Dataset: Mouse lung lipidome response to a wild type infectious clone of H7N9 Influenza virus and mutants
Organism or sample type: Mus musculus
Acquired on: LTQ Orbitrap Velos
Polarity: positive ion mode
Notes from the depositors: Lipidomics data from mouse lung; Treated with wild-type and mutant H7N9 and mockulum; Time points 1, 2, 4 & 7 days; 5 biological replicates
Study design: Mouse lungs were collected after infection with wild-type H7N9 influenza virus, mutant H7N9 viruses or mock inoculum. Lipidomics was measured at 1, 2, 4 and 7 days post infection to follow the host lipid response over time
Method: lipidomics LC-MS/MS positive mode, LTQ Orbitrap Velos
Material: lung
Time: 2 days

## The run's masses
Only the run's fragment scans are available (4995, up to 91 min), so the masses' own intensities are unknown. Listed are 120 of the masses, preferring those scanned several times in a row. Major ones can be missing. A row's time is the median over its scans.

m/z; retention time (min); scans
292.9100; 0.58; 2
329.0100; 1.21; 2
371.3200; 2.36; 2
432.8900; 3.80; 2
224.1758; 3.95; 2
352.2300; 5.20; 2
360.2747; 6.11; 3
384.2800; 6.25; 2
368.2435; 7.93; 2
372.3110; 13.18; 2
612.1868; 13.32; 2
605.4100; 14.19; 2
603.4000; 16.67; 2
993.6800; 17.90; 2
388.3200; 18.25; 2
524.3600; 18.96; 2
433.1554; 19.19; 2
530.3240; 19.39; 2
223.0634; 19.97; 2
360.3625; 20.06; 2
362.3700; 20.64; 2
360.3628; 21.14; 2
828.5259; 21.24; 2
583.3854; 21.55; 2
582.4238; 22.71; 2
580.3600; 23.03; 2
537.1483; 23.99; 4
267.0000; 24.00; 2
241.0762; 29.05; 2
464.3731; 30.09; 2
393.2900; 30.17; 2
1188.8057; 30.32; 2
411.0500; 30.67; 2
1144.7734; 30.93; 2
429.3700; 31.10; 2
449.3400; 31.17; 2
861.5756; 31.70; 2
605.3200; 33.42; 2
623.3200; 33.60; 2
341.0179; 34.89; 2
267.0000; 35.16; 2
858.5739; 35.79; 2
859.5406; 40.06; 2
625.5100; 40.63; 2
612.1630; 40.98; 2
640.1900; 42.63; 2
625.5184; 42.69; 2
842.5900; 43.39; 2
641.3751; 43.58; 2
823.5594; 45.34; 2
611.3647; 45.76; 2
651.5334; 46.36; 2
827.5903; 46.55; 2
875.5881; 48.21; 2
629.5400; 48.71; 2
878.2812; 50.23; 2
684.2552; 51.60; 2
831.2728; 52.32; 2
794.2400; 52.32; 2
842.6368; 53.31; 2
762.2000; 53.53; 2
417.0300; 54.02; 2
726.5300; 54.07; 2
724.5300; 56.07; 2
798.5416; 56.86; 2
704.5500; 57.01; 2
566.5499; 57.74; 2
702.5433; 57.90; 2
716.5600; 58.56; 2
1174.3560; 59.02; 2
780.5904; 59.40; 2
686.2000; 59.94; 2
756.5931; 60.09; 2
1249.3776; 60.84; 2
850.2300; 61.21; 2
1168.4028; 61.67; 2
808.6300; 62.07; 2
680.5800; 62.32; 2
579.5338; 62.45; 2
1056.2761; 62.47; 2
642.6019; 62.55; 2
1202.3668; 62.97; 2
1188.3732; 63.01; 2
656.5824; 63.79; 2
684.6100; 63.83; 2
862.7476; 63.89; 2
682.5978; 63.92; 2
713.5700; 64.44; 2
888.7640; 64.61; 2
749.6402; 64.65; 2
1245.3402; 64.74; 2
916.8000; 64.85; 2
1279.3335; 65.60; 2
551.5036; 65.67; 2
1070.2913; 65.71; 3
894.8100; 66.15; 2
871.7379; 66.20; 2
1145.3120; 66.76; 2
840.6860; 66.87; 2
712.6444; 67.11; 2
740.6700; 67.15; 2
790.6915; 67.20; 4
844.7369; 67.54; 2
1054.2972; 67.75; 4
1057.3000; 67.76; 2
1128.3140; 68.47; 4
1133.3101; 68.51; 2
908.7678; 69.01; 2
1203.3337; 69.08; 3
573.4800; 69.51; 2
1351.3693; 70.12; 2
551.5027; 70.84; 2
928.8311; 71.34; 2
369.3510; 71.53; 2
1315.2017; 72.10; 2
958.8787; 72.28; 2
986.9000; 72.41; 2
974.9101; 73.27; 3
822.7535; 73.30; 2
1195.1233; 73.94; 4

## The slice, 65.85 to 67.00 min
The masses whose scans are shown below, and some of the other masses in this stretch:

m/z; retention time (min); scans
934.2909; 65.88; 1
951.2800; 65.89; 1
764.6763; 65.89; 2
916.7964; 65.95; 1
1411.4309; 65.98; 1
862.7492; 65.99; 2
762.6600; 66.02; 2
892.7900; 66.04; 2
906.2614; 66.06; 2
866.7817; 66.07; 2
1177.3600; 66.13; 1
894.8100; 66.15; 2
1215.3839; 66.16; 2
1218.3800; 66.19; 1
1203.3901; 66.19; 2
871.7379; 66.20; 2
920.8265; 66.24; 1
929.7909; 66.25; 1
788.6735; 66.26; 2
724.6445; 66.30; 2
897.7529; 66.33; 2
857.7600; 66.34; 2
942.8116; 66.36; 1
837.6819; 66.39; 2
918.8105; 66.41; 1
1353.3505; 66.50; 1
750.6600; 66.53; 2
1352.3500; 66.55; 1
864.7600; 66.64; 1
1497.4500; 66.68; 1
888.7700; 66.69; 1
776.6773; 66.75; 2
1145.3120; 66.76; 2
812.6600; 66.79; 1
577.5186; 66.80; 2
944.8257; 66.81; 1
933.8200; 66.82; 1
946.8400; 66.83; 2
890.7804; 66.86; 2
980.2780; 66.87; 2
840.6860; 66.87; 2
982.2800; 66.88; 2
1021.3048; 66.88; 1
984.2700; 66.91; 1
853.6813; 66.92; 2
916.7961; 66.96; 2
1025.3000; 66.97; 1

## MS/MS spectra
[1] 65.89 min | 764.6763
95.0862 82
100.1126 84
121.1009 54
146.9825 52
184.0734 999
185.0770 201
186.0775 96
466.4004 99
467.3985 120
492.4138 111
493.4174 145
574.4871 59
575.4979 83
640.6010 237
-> Small ions: 121.1009 C9H13+, 100.1126 C6H14N+, 95.0862 C7H11+.

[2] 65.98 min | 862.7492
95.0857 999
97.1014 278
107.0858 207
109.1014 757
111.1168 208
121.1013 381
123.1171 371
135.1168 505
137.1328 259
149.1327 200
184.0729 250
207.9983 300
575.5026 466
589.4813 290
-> Small ions: 149.1327 C11H17+, 137.1328 C10H17+, 135.1168 C10H15+, 123.1171 C9H15+, 121.1013 C9H13+, 111.1168 C8H15+, 109.1014 C8H13+, 107.0858 C8H11+, 97.1014 C7H13+, 95.0857 C7H11+. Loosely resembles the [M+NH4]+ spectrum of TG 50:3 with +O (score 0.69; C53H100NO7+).

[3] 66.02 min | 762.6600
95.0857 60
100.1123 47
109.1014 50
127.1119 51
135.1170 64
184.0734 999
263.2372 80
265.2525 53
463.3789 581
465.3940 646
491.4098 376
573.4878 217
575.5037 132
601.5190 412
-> triacylglycerol; TG 44:3; C47H84O6; [M+NH4]+.
Assigned peaks:
  601.5190 C39H69O4+
  575.5037 C37H67O4+
  573.4878 C37H65O4+
  491.4098 C31H55O4+
  465.3940 C29H53O4+
  463.3789 C29H51O4+
  265.2525 C18H33O+
  263.2372 C18H31O+
  135.1170 C10H15+
  127.1119 C8H15O+
  109.1014 C8H13+
  100.1123 C6H14N+
  95.0857 C7H11+

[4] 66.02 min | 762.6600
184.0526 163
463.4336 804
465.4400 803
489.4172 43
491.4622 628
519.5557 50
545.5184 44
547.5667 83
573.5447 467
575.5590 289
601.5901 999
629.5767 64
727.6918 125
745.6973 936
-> The ion is C47H88NO6+. This scan alone may not settle the call.

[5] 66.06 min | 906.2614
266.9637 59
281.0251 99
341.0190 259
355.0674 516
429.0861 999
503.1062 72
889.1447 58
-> Likely siloxane background ion. Estimated probability 0.95.

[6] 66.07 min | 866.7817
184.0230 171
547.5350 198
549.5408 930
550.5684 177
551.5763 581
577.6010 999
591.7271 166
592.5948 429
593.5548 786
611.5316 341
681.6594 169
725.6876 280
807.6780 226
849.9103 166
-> Ion formula probably C53H104NO7+. Another ion of the same compound would help confirm this.

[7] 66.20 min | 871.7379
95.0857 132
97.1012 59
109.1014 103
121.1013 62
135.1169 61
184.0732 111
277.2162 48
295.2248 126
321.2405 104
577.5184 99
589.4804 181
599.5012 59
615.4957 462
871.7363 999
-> Ion formula probably C53H100NaO7+.
Assigned peaks:
  871.7363 C53H100NaO7+ precursor
  615.4957 C37H68NaO5+
  599.5012 C37H68NaO4+
  589.4804 C35H66NaO5+
  321.2405 C18H34NaO3+
  295.2248 C16H32NaO3+
  277.2162 C18H29O2+
  135.1169 C10H15+
  121.1013 C9H13+
  109.1014 C8H13+
  97.1012 C7H13+
  95.0857 C7H11+

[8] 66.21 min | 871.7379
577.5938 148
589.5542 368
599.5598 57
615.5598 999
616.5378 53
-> Ion formula probably C53H100NaO7+. This scan alone may not settle the call.

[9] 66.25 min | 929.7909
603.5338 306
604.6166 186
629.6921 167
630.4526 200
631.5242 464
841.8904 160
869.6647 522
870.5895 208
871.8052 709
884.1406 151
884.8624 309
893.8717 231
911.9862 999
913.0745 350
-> Ion formula probably C57H105N2O7+. Another ion of the same compound would help confirm this.

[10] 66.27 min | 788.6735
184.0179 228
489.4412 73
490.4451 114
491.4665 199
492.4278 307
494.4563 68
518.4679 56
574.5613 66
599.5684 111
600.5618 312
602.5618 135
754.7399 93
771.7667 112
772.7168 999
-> Ion formula probably C47H91NNaO6+. Another ion of the same compound would help confirm this. Much of the strong signal is not assigned to this ion.

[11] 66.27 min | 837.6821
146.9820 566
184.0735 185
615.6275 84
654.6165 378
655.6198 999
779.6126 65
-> The ion is C47H95N2NaO6P+. Estimated probability 0.96.
Assigned peaks:
  146.9820 C2H5NaO4P+

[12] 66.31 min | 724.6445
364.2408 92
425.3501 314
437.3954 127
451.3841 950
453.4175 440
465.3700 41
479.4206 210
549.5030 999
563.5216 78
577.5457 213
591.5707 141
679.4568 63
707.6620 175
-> Ion formula probably C44H86NO6+.

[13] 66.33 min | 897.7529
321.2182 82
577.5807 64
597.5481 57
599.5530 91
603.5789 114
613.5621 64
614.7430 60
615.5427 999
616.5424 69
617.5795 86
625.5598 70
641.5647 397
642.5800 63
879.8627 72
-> Ion formula probably C55H102NaO7+. This scan alone may not settle the call.

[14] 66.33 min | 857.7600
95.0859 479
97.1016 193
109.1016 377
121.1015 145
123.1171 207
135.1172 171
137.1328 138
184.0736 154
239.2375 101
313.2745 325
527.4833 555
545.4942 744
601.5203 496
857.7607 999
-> C55H101O6+; most likely C55H100O6 as [M+H]+. No structure assigned. Estimated probability 0.76.
Assigned peaks:
  857.7607 C55H101O6+ precursor
  601.5203 C39H69O4+
  545.4942 C36H65O3+
  527.4833 C36H63O2+
  313.2745 C19H37O3+
  239.2375 C16H31O+
  137.1328 C10H17+
  135.1172 C10H15+
  123.1171 C9H15+
  121.1015 C9H13+
  109.1016 C8H13+
  97.1016 C7H13+
  95.0859 C7H11+

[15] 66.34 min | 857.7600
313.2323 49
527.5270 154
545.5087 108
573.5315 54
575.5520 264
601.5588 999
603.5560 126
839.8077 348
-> C55H101O6+; most likely C55H100O6 as [M+H]+. No structure assigned. This scan alone may not settle the call. Estimated probability 0.72.
Assigned peaks:
  603.5560 C36H75O6+
  601.5588 C40H73O3+

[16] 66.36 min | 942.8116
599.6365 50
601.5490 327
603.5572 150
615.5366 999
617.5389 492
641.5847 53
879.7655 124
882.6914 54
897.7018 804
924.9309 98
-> Ion formula probably C59H108NO7+. Estimated probability 0.59.
Assigned peaks:
  879.7655 C57H101NO5+•
  641.5847 C43H77O3+
  617.5389 C39H71NO4+•
  615.5366 C40H71O4+
  603.5572 C36H75O6+

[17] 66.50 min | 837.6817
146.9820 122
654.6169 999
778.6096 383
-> Likely the lipid SM 42:1;O2 (C47H95N2O6P, [M+Na]+). Estimated probability 0.83.
Assigned peaks:
  778.6096 C44H86NNaO6P+
  146.9820 C2H5NaO4P+

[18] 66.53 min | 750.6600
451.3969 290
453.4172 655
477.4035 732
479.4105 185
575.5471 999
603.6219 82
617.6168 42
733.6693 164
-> Ion formula probably C46H88NO6+.

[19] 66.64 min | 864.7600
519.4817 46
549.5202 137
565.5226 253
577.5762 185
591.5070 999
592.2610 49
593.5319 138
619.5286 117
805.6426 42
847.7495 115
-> Ion formula probably C53H102NO7+. This scan alone may not settle the call. Estimated probability 0.57.
Assigned peaks:
  619.5286 C39H71O5+

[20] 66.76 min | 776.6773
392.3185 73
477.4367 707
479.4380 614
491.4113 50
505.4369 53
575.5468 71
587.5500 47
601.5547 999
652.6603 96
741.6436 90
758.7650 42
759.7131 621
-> The ion is C48H90NO6+. This scan alone may not settle the call.

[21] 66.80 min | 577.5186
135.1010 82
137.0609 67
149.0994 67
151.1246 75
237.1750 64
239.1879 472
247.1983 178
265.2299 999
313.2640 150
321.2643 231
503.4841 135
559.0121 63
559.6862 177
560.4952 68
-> The ion is C37H69O4+. This scan alone may not settle the call.

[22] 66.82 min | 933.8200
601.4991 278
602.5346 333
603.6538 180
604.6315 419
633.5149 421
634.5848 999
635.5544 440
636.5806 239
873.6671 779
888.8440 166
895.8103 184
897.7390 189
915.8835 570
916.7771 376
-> Ion formula probably C57H109N2O7+. Another ion of the same compound would help confirm this.

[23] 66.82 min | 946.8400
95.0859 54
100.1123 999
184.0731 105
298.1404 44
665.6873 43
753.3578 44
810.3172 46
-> Small ions: 100.1123 C6H14N+, 95.0859 C7H11+.

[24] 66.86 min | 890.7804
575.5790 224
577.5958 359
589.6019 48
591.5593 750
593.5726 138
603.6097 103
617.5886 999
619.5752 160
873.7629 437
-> The ion is C55H104NO7+. This scan alone may not settle the call. Estimated probability 0.97.
Assigned peaks:
  617.5886 C41H77O3+
  603.6097 C41H79O2+
  575.5790 C39H75O2+

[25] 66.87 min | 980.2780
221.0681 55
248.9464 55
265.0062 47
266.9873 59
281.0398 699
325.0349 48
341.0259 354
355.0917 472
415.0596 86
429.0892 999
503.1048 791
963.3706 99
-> Likely siloxane background ion. This scan alone may not settle the call. Estimated probability 0.93.

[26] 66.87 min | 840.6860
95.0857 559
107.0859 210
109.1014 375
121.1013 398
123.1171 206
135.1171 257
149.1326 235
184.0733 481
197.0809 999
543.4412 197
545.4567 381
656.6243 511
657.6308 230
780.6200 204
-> Small ions: 149.1326 C11H17+, 135.1171 C10H15+, 123.1171 C9H15+, 121.1013 C9H13+, 109.1014 C8H13+, 107.0859 C8H11+, 95.0857 C7H11+.

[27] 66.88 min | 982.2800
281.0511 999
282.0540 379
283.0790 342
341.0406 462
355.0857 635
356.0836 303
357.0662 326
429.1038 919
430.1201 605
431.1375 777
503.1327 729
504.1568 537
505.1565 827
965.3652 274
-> Likely siloxane background ion. This scan alone may not settle the call. Estimated probability 0.93.

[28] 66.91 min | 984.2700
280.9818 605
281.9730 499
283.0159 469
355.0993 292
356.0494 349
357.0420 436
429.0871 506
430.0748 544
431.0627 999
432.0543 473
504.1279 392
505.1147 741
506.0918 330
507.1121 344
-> Likely siloxane background ion. This scan alone may not settle the call. Estimated probability 0.87.

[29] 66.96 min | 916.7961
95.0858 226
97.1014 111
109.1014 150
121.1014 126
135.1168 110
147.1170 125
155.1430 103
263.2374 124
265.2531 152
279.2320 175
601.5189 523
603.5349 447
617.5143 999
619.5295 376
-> Ion formula probably C57H106NO7+.
Assigned peaks:
  619.5295 C39H71O5+
  617.5143 C39H69O5+
  603.5349 C39H71O4+
  601.5189 C39H69O4+
  279.2320 C18H31O2+
  265.2531 C18H33O+
  263.2374 C18H31O+
  155.1430 C10H19O+
  147.1170 C11H15+
  135.1168 C10H15+
  121.1014 C9H13+
  109.1014 C8H13+
  97.1014 C7H13+
  95.0858 C7H11+

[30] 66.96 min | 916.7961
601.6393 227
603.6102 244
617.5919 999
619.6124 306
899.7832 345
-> The ion is C57H106NO7+. This scan alone may not settle the call.

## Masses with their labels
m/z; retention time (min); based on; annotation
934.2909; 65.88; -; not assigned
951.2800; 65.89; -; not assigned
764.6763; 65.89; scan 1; not assigned
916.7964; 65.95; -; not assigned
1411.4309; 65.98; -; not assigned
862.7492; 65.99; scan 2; not assigned
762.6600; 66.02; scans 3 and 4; TG 44:3, C47H84O6 [M+NH4]+
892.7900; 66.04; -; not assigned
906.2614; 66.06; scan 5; probably a siloxane background ion
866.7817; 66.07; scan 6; tentatively C53H104NO7+
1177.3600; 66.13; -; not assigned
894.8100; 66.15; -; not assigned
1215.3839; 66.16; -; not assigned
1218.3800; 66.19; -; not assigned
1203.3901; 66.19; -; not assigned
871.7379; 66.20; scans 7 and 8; tentatively C53H100NaO7+
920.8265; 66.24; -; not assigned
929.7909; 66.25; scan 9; tentatively C57H105N2O7+
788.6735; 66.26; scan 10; tentatively C47H91NNaO6+ (the spectrum may be mixed)
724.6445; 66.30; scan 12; tentatively C44H86NO6+
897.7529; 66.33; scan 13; tentatively C55H102NaO7+
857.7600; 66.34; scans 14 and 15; probably C55H100O6 [M+H]+
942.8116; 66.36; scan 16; tentatively C59H108NO7+
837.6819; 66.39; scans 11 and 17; likely SM 42:1;O2, C47H95N2O6P [M+Na]+
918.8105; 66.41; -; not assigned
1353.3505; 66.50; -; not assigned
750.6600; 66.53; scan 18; tentatively C46H88NO6+
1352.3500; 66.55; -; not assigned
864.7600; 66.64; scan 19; tentatively C53H102NO7+
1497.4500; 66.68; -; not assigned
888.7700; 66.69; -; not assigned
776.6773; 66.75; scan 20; probably C48H90NO6+
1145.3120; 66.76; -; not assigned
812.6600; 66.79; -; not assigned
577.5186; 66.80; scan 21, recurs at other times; probably C37H69O4+ (perhaps background, or a peak's tail)
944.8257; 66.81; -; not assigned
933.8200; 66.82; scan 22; tentatively C57H109N2O7+
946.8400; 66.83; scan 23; not assigned
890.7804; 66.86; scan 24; probably C55H104NO7+
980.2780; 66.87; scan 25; probably a siloxane background ion
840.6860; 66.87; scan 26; not assigned
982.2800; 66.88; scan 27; probably a siloxane background ion
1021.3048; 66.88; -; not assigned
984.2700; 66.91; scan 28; probably a siloxane background ion
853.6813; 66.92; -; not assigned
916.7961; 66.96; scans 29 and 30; tentatively C57H106NO7+
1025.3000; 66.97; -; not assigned